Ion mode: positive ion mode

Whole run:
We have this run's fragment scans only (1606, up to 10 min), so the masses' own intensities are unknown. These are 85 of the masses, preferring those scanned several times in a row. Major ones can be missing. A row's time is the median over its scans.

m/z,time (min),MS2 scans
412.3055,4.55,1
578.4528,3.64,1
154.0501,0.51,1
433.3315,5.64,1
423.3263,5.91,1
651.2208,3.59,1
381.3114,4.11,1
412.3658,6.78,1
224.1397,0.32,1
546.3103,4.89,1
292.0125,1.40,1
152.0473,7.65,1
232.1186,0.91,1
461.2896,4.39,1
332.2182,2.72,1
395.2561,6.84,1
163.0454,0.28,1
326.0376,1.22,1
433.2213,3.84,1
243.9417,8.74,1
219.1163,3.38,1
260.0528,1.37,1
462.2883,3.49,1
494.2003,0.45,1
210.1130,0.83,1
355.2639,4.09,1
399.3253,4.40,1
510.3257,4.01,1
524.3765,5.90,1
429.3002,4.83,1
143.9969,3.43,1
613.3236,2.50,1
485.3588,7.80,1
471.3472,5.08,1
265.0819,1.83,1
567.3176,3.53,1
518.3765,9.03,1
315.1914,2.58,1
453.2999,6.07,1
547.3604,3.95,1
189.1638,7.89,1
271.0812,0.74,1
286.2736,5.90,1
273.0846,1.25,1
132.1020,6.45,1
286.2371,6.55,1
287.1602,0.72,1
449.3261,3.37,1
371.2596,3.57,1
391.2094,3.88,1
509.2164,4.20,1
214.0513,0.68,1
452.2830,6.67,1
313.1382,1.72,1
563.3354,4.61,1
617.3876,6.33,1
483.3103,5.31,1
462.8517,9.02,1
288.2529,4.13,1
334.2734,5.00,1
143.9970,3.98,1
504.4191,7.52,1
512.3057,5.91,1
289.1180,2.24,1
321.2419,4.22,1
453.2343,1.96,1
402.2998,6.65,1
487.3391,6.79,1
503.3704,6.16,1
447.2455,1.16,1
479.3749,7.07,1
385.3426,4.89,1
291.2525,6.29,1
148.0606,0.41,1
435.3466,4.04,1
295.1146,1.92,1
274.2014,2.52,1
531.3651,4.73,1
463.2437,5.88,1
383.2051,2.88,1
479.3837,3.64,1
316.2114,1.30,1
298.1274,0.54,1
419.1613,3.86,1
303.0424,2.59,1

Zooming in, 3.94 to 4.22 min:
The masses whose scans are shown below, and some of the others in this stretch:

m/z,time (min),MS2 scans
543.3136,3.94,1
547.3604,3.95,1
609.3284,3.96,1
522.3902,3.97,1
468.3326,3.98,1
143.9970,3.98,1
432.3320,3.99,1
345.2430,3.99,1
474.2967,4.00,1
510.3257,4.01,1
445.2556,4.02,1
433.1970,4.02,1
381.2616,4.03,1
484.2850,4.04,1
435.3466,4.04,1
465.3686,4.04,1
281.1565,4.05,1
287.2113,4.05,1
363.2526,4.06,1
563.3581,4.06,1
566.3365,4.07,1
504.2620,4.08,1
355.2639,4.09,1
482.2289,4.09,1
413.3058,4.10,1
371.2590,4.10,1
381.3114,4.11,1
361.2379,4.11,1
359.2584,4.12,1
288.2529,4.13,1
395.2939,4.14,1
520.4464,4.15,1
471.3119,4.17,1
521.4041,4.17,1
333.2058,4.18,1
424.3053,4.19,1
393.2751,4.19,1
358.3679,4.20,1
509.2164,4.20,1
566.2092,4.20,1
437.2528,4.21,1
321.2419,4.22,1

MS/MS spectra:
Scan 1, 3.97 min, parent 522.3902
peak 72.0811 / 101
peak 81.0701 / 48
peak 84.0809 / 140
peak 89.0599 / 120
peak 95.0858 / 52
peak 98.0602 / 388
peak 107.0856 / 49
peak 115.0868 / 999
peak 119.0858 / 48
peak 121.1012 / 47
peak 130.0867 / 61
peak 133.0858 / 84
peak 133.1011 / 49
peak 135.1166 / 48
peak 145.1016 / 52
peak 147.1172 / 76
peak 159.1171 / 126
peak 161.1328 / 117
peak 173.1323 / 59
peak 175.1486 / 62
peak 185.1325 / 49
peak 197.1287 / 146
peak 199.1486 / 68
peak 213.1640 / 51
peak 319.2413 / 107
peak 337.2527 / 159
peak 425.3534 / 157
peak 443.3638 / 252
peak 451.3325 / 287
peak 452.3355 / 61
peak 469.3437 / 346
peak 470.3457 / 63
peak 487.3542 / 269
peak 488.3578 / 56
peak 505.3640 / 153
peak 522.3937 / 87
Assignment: Ion formula C29H52N3O5+; adduct and structure open. Class: Steroids and steroid derivatives.
Assigned peaks: 72.0811 C4H10N+ | 81.0701 C6H9+ | 84.0809 C5H10N+ | 95.0858 C7H11+ | 98.0602 C5H8NO+ | 107.0856 C8H11+ | 115.0868 C5H11N2O+ | 119.0858 C9H11+ | 121.1012 C9H13+ | 130.0867 C6H12NO2+ | 133.1011 C10H13+ | 135.1166 C10H15+ | 145.1016 C11H13+ | 147.1172 C11H15+ | 159.1171 C12H15+ | 161.1328 C12H17+ | 173.1323 C13H17+ | 175.1486 C13H19+ | 185.1325 C14H17+ | 197.1287 C10H17N2O2+ | 199.1486 C15H19+ | 213.1640 C16H21+ | 425.3534 C28H45N2O+ | 443.3638 C28H47N2O2+ (CH5NO3 lost) | 451.3325 C29H43N2O2+ | 469.3437 C29H45N2O3+ (2 H2O + NH3 lost) | 487.3542 C29H47N2O4+ (H2O + NH3 lost) | 505.3640 C29H49N2O5+ (NH3 lost) | 522.3937 C29H52N3O5+ precursor

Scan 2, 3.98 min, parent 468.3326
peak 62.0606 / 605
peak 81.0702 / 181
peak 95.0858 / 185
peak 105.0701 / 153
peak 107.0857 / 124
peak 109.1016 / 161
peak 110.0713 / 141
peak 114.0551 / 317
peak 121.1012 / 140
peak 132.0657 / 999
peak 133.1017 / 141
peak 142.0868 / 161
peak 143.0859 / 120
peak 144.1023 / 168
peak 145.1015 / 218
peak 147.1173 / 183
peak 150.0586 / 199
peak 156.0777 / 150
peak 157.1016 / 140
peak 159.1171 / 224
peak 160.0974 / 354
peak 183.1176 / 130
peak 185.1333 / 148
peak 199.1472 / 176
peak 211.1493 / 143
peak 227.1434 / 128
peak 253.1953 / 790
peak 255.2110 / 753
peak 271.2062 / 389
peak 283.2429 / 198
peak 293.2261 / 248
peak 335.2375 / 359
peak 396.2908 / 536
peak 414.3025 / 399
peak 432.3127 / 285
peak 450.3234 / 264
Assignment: Ion C26H46NO6+, likely [M+H]+ of C26H45NO6; structure open. Class: Steroids and steroid derivatives.
Assigned peaks: 62.0606 C2H8NO+ | 81.0702 C6H9+ | 95.0858 C7H11+ | 105.0701 C8H9+ | 107.0857 C8H11+ | 109.1016 C8H13+ | 114.0551 C5H8NO2+ | 121.1012 C9H13+ | 132.0657 C5H10NO3+ | 133.1017 C10H13+ | 142.0868 C7H12NO2+ | 143.0859 C11H11+ | 144.1023 C7H14NO2+ | 145.1015 C11H13+ | 147.1173 C11H15+ | 157.1016 C12H13+ | 159.1171 C12H15+ | 160.0974 C7H14NO3+ | 183.1176 C14H15+ | 185.1333 C14H17+ | 199.1472 C15H19+ | 211.1493 C16H19+ | 227.1434 C16H19O+ | 253.1953 C19H25+ | 255.2110 C19H27+ | 335.2375 C24H31O+ | 396.2908 C26H38NO2+ | 414.3025 C26H40NO3+ (3 H2O lost) | 432.3127 C26H42NO4+ (2 H2O lost) | 450.3234 C26H44NO5+ (H2O lost)

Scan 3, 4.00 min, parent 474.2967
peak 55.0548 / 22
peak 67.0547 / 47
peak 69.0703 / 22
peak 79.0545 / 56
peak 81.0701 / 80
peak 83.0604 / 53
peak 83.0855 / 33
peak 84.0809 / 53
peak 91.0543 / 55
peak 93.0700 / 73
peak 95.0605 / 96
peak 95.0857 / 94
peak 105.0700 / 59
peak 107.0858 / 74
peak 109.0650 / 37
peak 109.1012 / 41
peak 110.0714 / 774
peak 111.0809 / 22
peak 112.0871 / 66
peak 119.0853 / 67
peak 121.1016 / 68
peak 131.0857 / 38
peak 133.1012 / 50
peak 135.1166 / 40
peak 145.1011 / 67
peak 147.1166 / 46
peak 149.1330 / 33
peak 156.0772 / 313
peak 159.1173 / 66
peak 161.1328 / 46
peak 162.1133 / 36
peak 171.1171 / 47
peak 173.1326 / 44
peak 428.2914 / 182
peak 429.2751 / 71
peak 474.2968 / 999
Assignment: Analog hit: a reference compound | CC12CCC(O)CC1=CCC1C2CCC2(C)C(NC(Cc3cnc[nH]3)C(=O)O)CCC12 | [M+H]+ | delta +46.0055 | +CH2O2. Formula C26H39N3O5, [M+H]+. The scaffold is a hypothesis.
Assigned peaks: 67.0547 C5H7+ | 79.0545 C6H7+ | 81.0701 C6H9+ | 83.0604 C4H7N2+ | 91.0543 C7H7+ | 93.0700 C7H9+ | 95.0605 C5H7N2+ | 95.0857 C7H11+ | 105.0700 C8H9+ | 107.0858 C8H11+ | 109.1012 C8H13+ | 110.0714 C5H8N3+ | 112.0871 C5H10N3+ | 119.0853 C9H11+ | 121.1016 C9H13+ | 131.0857 C10H11+ | 133.1012 C10H13+ | 135.1166 C10H15+ | 145.1011 C11H13+ | 147.1166 C11H15+ | 149.1330 C11H17+ | 156.0772 C6H10N3O2+ | 159.1173 C12H15+ | 161.1328 C12H17+ | 171.1171 C13H15+ | 173.1326 C13H17+ | 428.2914 C25H38N3O3+ (CH2O2 lost) | 474.2968 C26H40N3O5+ precursor

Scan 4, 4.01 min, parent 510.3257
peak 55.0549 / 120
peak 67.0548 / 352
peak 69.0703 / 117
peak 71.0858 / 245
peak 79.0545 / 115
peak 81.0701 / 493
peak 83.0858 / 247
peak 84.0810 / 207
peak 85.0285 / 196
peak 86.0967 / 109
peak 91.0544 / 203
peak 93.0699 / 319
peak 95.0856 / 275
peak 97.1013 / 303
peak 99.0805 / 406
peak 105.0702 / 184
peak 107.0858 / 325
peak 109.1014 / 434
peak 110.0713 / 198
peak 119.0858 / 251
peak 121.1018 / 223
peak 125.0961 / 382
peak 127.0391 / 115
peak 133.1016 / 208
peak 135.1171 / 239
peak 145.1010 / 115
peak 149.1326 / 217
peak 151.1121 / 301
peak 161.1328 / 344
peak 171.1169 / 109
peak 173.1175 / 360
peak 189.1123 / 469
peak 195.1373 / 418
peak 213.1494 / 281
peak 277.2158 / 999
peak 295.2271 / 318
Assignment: Ion formula C24H48NO10+; adduct and structure open.
Assigned peaks: 55.0549 C4H7+ | 67.0548 C5H7+ | 69.0703 C5H9+ | 71.0858 C5H11+ | 79.0545 C6H7+ | 81.0701 C6H9+ | 83.0858 C6H11+ | 85.0285 C4H5O2+ | 91.0544 C7H7+ | 93.0699 C7H9+ | 95.0856 C7H11+ | 97.1013 C7H13+ | 99.0805 C6H11O+ | 105.0702 C8H9+ | 107.0858 C8H11+ | 109.1014 C8H13+ | 119.0858 C9H11+ | 121.1018 C9H13+ | 125.0961 C8H13O+ | 127.0391 C6H7O3+ | 133.1016 C10H13+ | 135.1171 C10H15+ | 145.1010 C11H13+ | 149.1326 C11H17+ | 151.1121 C10H15O+ | 161.1328 C12H17+ | 171.1169 C13H15+ | 173.1175 C9H17O3+ | 189.1123 C9H17O4+ | 195.1373 C12H19O2+ | 213.1494 C12H21O3+ | 277.2158 C18H29O2+

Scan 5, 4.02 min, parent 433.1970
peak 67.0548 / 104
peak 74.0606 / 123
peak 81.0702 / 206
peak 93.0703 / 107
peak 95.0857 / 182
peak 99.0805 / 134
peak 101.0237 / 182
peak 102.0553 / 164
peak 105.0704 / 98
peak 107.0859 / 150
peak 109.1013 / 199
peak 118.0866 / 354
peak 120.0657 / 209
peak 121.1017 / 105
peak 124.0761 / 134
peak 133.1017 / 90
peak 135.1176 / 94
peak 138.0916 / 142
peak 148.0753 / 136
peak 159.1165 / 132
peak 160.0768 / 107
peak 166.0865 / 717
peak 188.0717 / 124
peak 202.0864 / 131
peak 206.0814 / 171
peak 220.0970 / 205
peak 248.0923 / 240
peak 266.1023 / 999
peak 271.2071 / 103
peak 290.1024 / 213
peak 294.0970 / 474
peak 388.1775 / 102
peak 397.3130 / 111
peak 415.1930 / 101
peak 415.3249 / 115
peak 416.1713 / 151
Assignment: Best ion formula, uncertain: C22H29N2O7+.
Assigned peaks: 67.0548 C5H7+ | 74.0606 C3H8NO+ | 81.0702 C6H9+ | 93.0703 C7H9+ | 95.0857 C7H11+ | 99.0805 C6H11O+ | 101.0237 C4H5O3+ | 102.0553 C4H8NO2+ | 105.0704 C8H9+ | 107.0859 C8H11+ | 109.1013 C8H13+ | 118.0866 C5H12NO2+ | 120.0657 C4H10NO3+ | 121.1017 C9H13+ | 124.0761 C7H10NO+ | 133.1017 C10H13+ | 135.1176 C10H15+ | 138.0916 C8H12NO+ | 148.0753 C9H10NO+ | 159.1165 C12H15+ | 160.0768 C10H10NO+ | 166.0865 C9H12NO2+ | 188.0717 C11H10NO2+ | 202.0864 C12H12NO2+ | 206.0814 C11H12NO3+ | 220.0970 C12H14NO3+ | 248.0923 C13H14NO4+ (C9H15NO3 lost) | 266.1023 C13H16NO5+ (C9H13NO2 lost) | 271.2071 C19H27O+ (C3H2N2O6 lost) | 290.1024 C15H16NO5+ (C7H13NO2 lost) | 294.0970 C14H16NO6+ (C8H13NO lost) | 388.1775 C21H26NO6+ (CH3NO lost) | 416.1713 C22H26NO7+ (NH3 lost)

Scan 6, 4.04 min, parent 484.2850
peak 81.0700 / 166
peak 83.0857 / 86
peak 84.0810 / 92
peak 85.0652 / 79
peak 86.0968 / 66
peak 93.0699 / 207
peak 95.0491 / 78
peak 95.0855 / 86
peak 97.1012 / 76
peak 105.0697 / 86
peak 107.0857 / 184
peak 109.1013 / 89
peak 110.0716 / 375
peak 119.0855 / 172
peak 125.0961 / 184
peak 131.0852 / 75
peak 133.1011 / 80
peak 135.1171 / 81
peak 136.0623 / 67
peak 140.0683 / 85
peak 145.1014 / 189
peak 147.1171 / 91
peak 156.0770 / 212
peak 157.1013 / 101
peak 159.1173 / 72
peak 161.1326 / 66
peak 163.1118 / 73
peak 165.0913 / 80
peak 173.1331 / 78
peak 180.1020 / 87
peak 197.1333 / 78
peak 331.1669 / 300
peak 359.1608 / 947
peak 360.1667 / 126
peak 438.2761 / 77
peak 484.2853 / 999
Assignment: Small ions: 173.1331 C13H17+, 161.1326 C12H17+, 159.1173 C12H15+, 157.1013 C12H13+, 147.1171 C11H15+, 145.1014 C11H13+, 135.1171 C10H15+, 133.1011 C10H13+, 131.0852 C10H11+, 119.0855 C9H11+, 109.1013 C8H13+, 107.0857 C8H11+, 105.0697 C8H9+, 97.1012 C7H13+, 95.0855 C7H11+, 93.0699 C7H9+, 86.0968 C5H12N+, 85.0652 C5H9O+, 84.0810 C5H10N+, 83.0857 C6H11+, 81.0700 C6H9+.

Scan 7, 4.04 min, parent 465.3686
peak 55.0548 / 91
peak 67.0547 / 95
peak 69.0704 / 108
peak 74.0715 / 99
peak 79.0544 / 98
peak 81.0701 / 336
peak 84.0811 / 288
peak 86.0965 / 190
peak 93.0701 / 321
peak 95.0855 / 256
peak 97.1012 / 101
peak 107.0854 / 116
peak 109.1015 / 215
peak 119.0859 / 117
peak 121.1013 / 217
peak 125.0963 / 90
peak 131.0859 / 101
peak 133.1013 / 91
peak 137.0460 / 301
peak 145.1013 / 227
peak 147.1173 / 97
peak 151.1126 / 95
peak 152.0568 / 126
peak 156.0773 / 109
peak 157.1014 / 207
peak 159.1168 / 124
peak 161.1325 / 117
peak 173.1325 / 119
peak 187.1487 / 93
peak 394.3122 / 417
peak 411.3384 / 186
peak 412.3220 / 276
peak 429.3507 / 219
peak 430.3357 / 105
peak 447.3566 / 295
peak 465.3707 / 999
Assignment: Best ion formula, uncertain: C27H49N2O4+.
Assigned peaks: 55.0548 C4H7+ | 67.0547 C5H7+ | 69.0704 C5H9+ | 79.0544 C6H7+ | 81.0701 C6H9+ | 84.0811 C5H10N+ | 86.0965 C5H12N+ | 93.0701 C7H9+ | 95.0855 C7H11+ | 97.1012 C7H13+ | 107.0854 C8H11+ | 109.1015 C8H13+ | 119.0859 C9H11+ | 121.1013 C9H13+ | 125.0963 C8H13O+ | 131.0859 C10H11+ | 133.1013 C10H13+ | 145.1013 C11H13+ | 147.1173 C11H15+ | 151.1126 C10H15O+ | 157.1014 C12H13+ | 159.1168 C12H15+ | 161.1325 C12H17+ | 173.1325 C13H17+ | 187.1487 C14H19+ | 394.3122 C27H40NO+ | 411.3384 C27H43N2O+ (3 H2O lost) | 412.3220 C27H42NO2+ (2 H2O + NH3 lost) | 447.3566 C27H47N2O3+ (H2O lost) | 465.3707 C27H49N2O4+ precursor

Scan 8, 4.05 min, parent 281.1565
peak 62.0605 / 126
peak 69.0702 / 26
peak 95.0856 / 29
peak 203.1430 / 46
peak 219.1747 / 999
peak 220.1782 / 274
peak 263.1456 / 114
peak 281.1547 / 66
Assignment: Precursor loses H2O to 263.1456. Small ions: 62.0605 C2H8NO+.

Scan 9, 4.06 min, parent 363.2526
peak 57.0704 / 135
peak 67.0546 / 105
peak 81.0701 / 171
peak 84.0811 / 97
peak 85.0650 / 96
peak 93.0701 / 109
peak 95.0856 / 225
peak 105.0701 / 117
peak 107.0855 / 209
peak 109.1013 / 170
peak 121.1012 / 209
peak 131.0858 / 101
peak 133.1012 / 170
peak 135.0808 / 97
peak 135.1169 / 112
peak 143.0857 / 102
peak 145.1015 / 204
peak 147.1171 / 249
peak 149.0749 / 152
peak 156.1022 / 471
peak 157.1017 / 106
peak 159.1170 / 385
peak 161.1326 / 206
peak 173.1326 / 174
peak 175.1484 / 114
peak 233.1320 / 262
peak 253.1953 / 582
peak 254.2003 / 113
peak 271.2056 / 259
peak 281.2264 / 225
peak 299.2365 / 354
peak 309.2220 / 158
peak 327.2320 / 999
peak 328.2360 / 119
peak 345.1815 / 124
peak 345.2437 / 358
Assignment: Ion formula C22H35O4+; adduct and structure open. Class: Steroids and steroid derivatives.
Possible structures for C22H34O4 [M+H]+ (probability): 0.11 CC1C(=O)OC2CC3C4CCC5CC(O)C(O)CC5(C)C4CCC3(C)C21 | 0.06 CC(C(=O)O)C1CCC2C3CCC4CC(O)CCC4(C)C3C(=O)CC12C | 0.83 none of these
Assigned peaks: 57.0704 C4H9+ | 67.0546 C5H7+ | 81.0701 C6H9+ | 85.0650 C5H9O+ | 93.0701 C7H9+ | 95.0856 C7H11+ | 105.0701 C8H9+ | 107.0855 C8H11+ | 109.1013 C8H13+ | 121.1012 C9H13+ | 131.0858 C10H11+ | 133.1012 C10H13+ | 135.0808 C9H11O+ | 135.1169 C10H15+ | 143.0857 C11H11+ | 145.1015 C11H13+ | 147.1171 C11H15+ | 157.1017 C12H13+ | 159.1170 C12H15+ | 161.1326 C12H17+ | 173.1326 C13H17+ (C9H18O4 lost) | 175.1484 C13H19+ (C9H16O4 lost) | 253.1953 C19H25+ | 271.2056 C19H27O+ (C3H8O3 lost) | 281.2264 C21H29+ | 299.2365 C21H31O+ (CH2O2 + H2O lost) | 309.2220 C22H29O+ (3 H2O lost) | 327.2320 C22H31O2+ (2 H2O lost) | 345.2437 C22H33O3+ (H2O lost)

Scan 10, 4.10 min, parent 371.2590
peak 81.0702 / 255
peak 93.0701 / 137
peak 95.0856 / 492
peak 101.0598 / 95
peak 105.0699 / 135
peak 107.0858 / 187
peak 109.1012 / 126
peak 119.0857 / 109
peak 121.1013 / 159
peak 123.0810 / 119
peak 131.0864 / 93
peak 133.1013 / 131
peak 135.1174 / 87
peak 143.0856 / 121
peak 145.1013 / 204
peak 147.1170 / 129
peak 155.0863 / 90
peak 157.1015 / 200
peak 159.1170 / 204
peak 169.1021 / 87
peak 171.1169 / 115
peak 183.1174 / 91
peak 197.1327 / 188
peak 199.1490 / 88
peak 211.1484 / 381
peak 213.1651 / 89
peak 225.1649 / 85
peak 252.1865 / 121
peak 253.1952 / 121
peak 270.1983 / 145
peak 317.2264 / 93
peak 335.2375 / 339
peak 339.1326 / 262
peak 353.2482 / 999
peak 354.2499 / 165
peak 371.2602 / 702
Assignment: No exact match. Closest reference: 3a,4b,7a-trihydroxy-5b-cholanoic acid, CC(CCC(=O)O)C1CCC2C3C(O)CC4C(O)C(O)CCC4(C)C3CCC12C ([M+H-2H2O]+ 373.2737), shifted by -2.0157 (-H2). Ion formula C24H35O3+. Treat the relationship as a lead only.
Assigned peaks: 93.0701 C7H9+ | 95.0856 C7H11+ | 105.0699 C8H9+ | 107.0858 C8H11+ | 109.1012 C8H13+ | 119.0857 C9H11+ | 121.1013 C9H13+ | 131.0864 C10H11+ | 133.1013 C10H13+ | 135.1174 C10H15+ | 143.0856 C11H11+ | 145.1013 C11H13+ | 147.1170 C11H15+ | 155.0863 C12H11+ | 157.1015 C12H13+ | 159.1170 C12H15+ | 169.1021 C13H13+ | 171.1169 C13H15+ | 183.1174 C14H15+ (C10H20O3 lost) | 197.1327 C15H17+ (C9H18O3 lost) | 199.1490 C15H19+ (C9H16O3 lost) | 211.1484 C16H19+ (C8H16O3 lost) | 213.1651 C16H21+ (C8H14O3 lost) | 225.1649 C17H21+ (C7H14O3 lost) | 252.1865 C19H24+• | 253.1952 C19H25+ (C5H10O3 lost) | 317.2264 C24H29+ (3 H2O lost) | 335.2375 C24H31O+ (2 H2O lost) | 353.2482 C24H33O2+ (H2O lost) | 371.2602 C24H35O3+ precursor

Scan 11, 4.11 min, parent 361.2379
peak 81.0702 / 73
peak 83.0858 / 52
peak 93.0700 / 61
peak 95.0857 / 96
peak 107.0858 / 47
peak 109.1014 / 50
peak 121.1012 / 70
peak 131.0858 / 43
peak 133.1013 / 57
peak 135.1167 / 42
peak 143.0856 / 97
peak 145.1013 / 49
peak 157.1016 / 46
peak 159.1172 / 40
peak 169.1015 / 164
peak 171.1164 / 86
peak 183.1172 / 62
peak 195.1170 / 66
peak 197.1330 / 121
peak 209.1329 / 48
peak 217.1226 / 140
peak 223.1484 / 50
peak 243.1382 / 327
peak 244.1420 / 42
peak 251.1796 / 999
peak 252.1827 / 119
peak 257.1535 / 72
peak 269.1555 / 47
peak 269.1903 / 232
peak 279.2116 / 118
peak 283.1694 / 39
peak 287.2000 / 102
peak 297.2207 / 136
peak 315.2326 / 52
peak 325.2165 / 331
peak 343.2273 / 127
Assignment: Ion formula C22H33O4+; adduct and structure open.
Assigned peaks: 81.0702 C6H9+ | 83.0858 C6H11+ | 93.0700 C7H9+ | 95.0857 C7H11+ | 107.0858 C8H11+ | 109.1014 C8H13+ | 121.1012 C9H13+ | 131.0858 C10H11+ | 133.1013 C10H13+ | 135.1167 C10H15+ | 143.0856 C11H11+ | 145.1013 C11H13+ | 157.1016 C12H13+ | 169.1015 C13H13+ (C9H20O4 lost) | 171.1164 C13H15+ (C9H18O4 lost) | 183.1172 C14H15+ (C8H18O4 lost) | 195.1170 C15H15+ | 197.1330 C15H17+ (C7H16O4 lost) | 217.1226 C14H17O2+ (C8H16O2 lost) | 243.1382 C16H19O2+ (C6H14O2 lost) | 251.1796 C19H23+ | 257.1535 C17H21O2+ (C5H12O2 lost) | 269.1903 C19H25O+ (C3H8O3 lost) | 279.2116 C21H27+ | 287.2000 C19H27O2+ (C3H6O2 lost) | 297.2207 C21H29O+ (CH2O2 + H2O lost) | 315.2326 C21H31O2+ (CH2O2 lost) | 325.2165 C22H29O2+ (2 H2O lost) | 343.2273 C22H31O3+ (H2O lost)

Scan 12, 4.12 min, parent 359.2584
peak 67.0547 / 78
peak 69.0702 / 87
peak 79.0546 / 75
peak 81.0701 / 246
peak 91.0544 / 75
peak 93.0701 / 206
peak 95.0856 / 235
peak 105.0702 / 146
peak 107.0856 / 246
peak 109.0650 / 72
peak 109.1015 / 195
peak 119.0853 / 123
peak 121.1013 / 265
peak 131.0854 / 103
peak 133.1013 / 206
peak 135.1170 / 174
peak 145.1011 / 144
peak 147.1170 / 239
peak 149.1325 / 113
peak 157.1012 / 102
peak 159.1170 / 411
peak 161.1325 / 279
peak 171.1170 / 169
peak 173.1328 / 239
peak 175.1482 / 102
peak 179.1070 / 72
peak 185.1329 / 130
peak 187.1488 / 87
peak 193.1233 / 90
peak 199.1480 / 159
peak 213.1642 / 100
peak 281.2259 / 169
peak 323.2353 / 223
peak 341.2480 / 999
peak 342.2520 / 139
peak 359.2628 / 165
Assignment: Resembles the [M+H-H2O]+ spectrum of Deoxycholic acid (CC(CCC(=O)O)C1CCC2C3CCC4CC(O)CCC4(C)C3CC(O)C12C, m/z 375.2894); the precursor differs by -CH4. That gives C23H35O3+. Treat the relationship as a lead only.
Assigned peaks: 67.0547 C5H7+ | 69.0702 C5H9+ | 79.0546 C6H7+ | 81.0701 C6H9+ | 91.0544 C7H7+ | 93.0701 C7H9+ | 95.0856 C7H11+ | 105.0702 C8H9+ | 107.0856 C8H11+ | 109.1015 C8H13+ | 119.0853 C9H11+ | 121.1013 C9H13+ | 131.0854 C10H11+ | 133.1013 C10H13+ | 135.1170 C10H15+ | 145.1011 C11H13+ | 147.1170 C11H15+ | 149.1325 C11H17+ | 157.1012 C12H13+ | 159.1170 C12H15+ | 161.1325 C12H17+ (C11H18O3 lost) | 171.1170 C13H15+ (C10H20O3 lost) | 173.1328 C13H17+ (C10H18O3 lost) | 175.1482 C13H19+ (C10H16O3 lost) | 185.1329 C14H17+ (C9H18O3 lost) | 187.1488 C14H19+ (C9H16O3 lost) | 193.1233 C12H17O2+ (C11H18O lost) | 199.1480 C15H19+ (C8H16O3 lost) | 341.2480 C23H33O2+ (H2O lost)

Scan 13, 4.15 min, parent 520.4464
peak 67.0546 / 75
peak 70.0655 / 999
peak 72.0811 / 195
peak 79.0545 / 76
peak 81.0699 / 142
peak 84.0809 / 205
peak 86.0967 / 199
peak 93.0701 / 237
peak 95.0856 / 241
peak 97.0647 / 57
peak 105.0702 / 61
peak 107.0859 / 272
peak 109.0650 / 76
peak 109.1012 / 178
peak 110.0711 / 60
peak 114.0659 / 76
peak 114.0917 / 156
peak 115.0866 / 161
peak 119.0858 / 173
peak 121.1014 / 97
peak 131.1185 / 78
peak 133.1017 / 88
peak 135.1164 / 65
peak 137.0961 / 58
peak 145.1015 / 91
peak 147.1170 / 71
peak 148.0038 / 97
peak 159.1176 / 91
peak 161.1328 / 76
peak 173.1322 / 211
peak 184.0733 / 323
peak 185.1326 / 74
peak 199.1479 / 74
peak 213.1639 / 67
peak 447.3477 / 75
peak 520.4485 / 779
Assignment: Small ions: 173.1322 C13H17+, 161.1328 C12H17+, 159.1176 C12H15+, 147.1170 C11H15+, 145.1015 C11H13+, 135.1164 C10H15+, 133.1017 C10H13+, 131.1185 C6H15N2O+, 121.1014 C9H13+, 119.0858 C9H11+, 115.0866 C5H11N2O+, 114.0917 C6H12NO+, 114.0659 C4H8N3O+, 110.0711 C5H8N3+, 109.1012 C8H13+, 109.0650 C7H9O+, 107.0859 C8H11+, 105.0702 C8H9+, 95.0856 C7H11+, 93.0701 C7H9+, 86.0967 C5H12N+, 84.0809 C5H10N+, 81.0699 C6H9+, 79.0545 C6H7+, 72.0811 C4H10N+, 70.0655 C4H8N+, 67.0546 C5H7+. Often a marker: 84.0809 (lysine or pipecolate immonium), 70.0655 (proline immonium); isomers are possible.

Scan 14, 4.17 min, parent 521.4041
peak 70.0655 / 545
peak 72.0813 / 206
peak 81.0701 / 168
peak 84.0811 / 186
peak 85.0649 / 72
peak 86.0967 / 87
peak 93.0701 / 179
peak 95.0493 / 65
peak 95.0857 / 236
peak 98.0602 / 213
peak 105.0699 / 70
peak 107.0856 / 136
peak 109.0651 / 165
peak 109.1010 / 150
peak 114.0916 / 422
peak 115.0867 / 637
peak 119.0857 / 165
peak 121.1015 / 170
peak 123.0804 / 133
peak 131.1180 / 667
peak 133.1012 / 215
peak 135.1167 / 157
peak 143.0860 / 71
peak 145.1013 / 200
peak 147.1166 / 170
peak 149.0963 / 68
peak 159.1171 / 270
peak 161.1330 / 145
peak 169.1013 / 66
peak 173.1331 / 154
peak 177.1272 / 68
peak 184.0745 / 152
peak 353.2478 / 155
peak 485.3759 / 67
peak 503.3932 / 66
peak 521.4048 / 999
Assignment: Small ions: 173.1331 C13H17+, 169.1013 C13H13+, 161.1330 C12H17+, 159.1171 C12H15+, 147.1166 C11H15+, 145.1013 C11H13+, 143.0860 C11H11+, 135.1167 C10H15+, 133.1012 C10H13+, 121.1015 C9H13+, 119.0857 C9H11+, 115.0867 C5H11N2O+, 114.0916 C6H12NO+, 109.1010 C8H13+, 109.0651 C7H9O+, 107.0856 C8H11+, 105.0699 C8H9+, 98.0602 C5H8NO+, 95.0857 C7H11+, 95.0493 C6H7O+, 93.0701 C7H9+, 86.0967 C5H12N+, 84.0811 C5H10N+, 81.0701 C6H9+, 72.0813 C4H10N+, 70.0655 C4H8N+. Often a marker: 84.0811 (lysine or pipecolate immonium), 70.0655 (proline immonium); isomers are possible.

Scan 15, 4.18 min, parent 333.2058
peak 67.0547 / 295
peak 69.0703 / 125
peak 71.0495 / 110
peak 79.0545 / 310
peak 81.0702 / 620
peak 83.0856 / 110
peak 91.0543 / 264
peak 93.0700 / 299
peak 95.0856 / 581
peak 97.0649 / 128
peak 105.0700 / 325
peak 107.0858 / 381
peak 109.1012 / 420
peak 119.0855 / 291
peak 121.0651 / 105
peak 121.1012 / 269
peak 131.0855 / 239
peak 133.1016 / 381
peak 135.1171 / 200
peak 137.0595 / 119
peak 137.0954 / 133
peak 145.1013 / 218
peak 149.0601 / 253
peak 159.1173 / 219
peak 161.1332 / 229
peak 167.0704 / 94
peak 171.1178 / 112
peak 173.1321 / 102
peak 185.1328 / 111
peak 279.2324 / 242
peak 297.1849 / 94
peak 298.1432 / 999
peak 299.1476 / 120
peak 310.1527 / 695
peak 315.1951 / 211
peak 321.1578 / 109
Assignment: Ion C20H29O4+, likely [M+H]+ of C20H28O4; structure open.
Assigned peaks: 67.0547 C5H7+ | 69.0703 C5H9+ | 71.0495 C4H7O+ | 79.0545 C6H7+ | 81.0702 C6H9+ | 83.0856 C6H11+ | 91.0543 C7H7+ | 93.0700 C7H9+ | 95.0856 C7H11+ | 97.0649 C6H9O+ | 105.0700 C8H9+ | 107.0858 C8H11+ | 109.1012 C8H13+ | 119.0855 C9H11+ | 121.0651 C8H9O+ | 121.1012 C9H13+ | 131.0855 C10H11+ | 133.1016 C10H13+ | 135.1171 C10H15+ (C10H14O4 lost) | 137.0595 C8H9O2+ (C12H20O2 lost) | 137.0954 C9H13O+ (C11H16O3 lost) | 145.1013 C11H13+ (C9H16O4 lost) | 149.0601 C9H9O2+ (C11H20O2 lost) | 159.1173 C12H15+ (C8H14O4 lost) | 161.1332 C12H17+ (C8H12O4 lost) | 167.0704 C9H11O3+ (C11H18O lost) | 171.1178 C13H15+ (C7H14O4 lost) | 173.1321 C13H17+ (C7H12O4 lost) | 185.1328 C14H17+ (C6H12O4 lost) | 297.1849 C20H25O2+ (2 H2O lost) | 315.1951 C20H27O3+ (H2O lost)

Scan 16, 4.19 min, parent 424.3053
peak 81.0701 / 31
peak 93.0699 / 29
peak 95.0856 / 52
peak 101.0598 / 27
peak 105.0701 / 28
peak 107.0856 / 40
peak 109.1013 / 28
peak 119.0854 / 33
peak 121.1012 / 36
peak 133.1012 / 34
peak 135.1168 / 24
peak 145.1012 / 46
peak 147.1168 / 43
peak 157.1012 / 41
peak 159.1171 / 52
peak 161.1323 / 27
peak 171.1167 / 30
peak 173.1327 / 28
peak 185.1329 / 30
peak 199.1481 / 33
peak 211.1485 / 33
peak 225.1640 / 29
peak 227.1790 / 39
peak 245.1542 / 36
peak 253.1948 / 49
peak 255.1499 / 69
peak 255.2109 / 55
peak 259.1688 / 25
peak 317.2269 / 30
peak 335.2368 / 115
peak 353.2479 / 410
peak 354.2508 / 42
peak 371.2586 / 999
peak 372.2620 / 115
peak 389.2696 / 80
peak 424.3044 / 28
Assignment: C24H38O5, [M+NH4]+: 3-Dehydrocholic acid or an isomer (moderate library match). CC(CCC(=O)O)C1CCC2C3C(O)CC4CC(=O)CCC4(C)C3CC(O)C12C.
Assigned peaks: 81.0701 C6H9+ | 93.0699 C7H9+ | 95.0856 C7H11+ | 105.0701 C8H9+ | 107.0856 C8H11+ | 119.0854 C9H11+ | 121.1012 C9H13+ | 133.1012 C10H13+ | 145.1012 C11H13+ | 147.1168 C11H15+ | 157.1012 C12H13+ | 159.1171 C12H15+ | 171.1167 C13H15+ | 173.1327 C13H17+ | 185.1329 C14H17+ | 199.1481 C15H19+ | 211.1485 C16H19+ | 335.2368 C24H31O+ | 353.2479 C24H33O2+ | 371.2586 C24H35O3+ (2 H2O + NH3 lost) | 424.3044 C24H42NO5+ precursor

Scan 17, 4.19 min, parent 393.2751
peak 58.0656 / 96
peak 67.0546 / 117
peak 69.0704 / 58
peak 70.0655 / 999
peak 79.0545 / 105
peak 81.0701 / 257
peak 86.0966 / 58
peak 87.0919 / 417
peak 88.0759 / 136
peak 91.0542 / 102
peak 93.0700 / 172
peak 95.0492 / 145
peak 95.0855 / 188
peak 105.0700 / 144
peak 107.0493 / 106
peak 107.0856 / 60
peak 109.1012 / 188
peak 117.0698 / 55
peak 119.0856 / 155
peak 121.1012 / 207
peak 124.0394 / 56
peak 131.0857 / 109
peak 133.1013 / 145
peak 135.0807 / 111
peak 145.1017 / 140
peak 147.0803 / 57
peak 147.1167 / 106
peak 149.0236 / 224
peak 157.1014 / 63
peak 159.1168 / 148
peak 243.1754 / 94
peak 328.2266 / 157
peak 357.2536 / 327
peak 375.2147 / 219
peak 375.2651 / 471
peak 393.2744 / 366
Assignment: Ion formula C22H37N2O4+; adduct and structure open.
Assigned peaks: 58.0656 C3H8N+ | 67.0546 C5H7+ | 69.0704 C5H9+ | 70.0655 C4H8N+ | 79.0545 C6H7+ | 81.0701 C6H9+ | 86.0966 C5H12N+ | 87.0919 C4H11N2+ | 88.0759 C4H10NO+ | 91.0542 C7H7+ | 93.0700 C7H9+ | 95.0492 C6H7O+ | 95.0855 C7H11+ | 105.0700 C8H9+ | 107.0493 C7H7O+ | 107.0856 C8H11+ | 109.1012 C8H13+ | 117.0698 C9H9+ | 119.0856 C9H11+ | 121.1012 C9H13+ | 124.0394 C6H6NO2+ | 131.0857 C10H11+ | 133.1013 C10H13+ | 135.0807 C9H11O+ | 145.1017 C11H13+ | 147.0803 C10H11O+ | 147.1167 C11H15+ | 149.0236 C8H5O3+ | 157.1014 C12H13+ | 159.1168 C12H15+ | 243.1754 C17H23O+ (C5H14N2O3 lost) | 328.2266 C21H30NO2+ | 357.2536 C22H33N2O2+ (2 H2O lost) | 375.2651 C22H35N2O3+ (H2O lost) | 393.2744 C22H37N2O4+ precursor

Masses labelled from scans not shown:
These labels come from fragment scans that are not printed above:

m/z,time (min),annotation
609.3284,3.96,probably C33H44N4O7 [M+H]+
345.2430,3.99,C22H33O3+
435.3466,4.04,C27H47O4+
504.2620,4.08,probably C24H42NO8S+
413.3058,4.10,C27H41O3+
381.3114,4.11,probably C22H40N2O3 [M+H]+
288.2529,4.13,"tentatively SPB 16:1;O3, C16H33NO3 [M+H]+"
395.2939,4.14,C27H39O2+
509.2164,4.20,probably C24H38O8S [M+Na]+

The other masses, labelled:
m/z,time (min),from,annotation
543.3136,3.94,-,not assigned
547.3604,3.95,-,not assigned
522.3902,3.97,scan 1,C29H52N3O5+
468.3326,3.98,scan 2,probably C26H45NO6 [M+H]+
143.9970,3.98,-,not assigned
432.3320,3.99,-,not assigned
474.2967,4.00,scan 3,probably C26H39N3O5 [M+H]+
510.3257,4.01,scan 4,C24H48NO10+
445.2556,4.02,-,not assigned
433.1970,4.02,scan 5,tentatively C22H29N2O7+
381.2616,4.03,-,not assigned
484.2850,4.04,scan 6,not assigned
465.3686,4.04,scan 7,tentatively C27H49N2O4+
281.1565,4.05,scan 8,not assigned
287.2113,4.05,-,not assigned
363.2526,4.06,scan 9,C22H35O4+
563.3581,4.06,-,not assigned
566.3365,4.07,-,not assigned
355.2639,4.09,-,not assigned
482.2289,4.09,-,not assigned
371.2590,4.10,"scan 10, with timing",probably [M+H-2H2O]+ of the molecule that gives 424.3053 (tentatively 3-Dehydrocholic acid or an isomer)
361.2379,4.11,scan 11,C22H33O4+
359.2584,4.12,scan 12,C23H35O3+
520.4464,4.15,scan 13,not assigned
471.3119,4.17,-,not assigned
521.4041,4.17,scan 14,not assigned
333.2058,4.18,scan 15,probably C20H28O4 [M+H]+
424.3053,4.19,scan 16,"tentatively 3-Dehydrocholic acid or an isomer, C24H38O5 [M+NH4]+"
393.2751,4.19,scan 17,C22H37N2O4+
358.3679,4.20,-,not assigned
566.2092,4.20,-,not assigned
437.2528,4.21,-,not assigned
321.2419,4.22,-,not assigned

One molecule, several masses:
- At 4.19 min, 2 masses probably come from one molecule, tentatively 3-Dehydrocholic acid or an isomer (C24H38O5): 424.3053 [M+NH4]+ and 371.2590 [M+H-2H2O]+.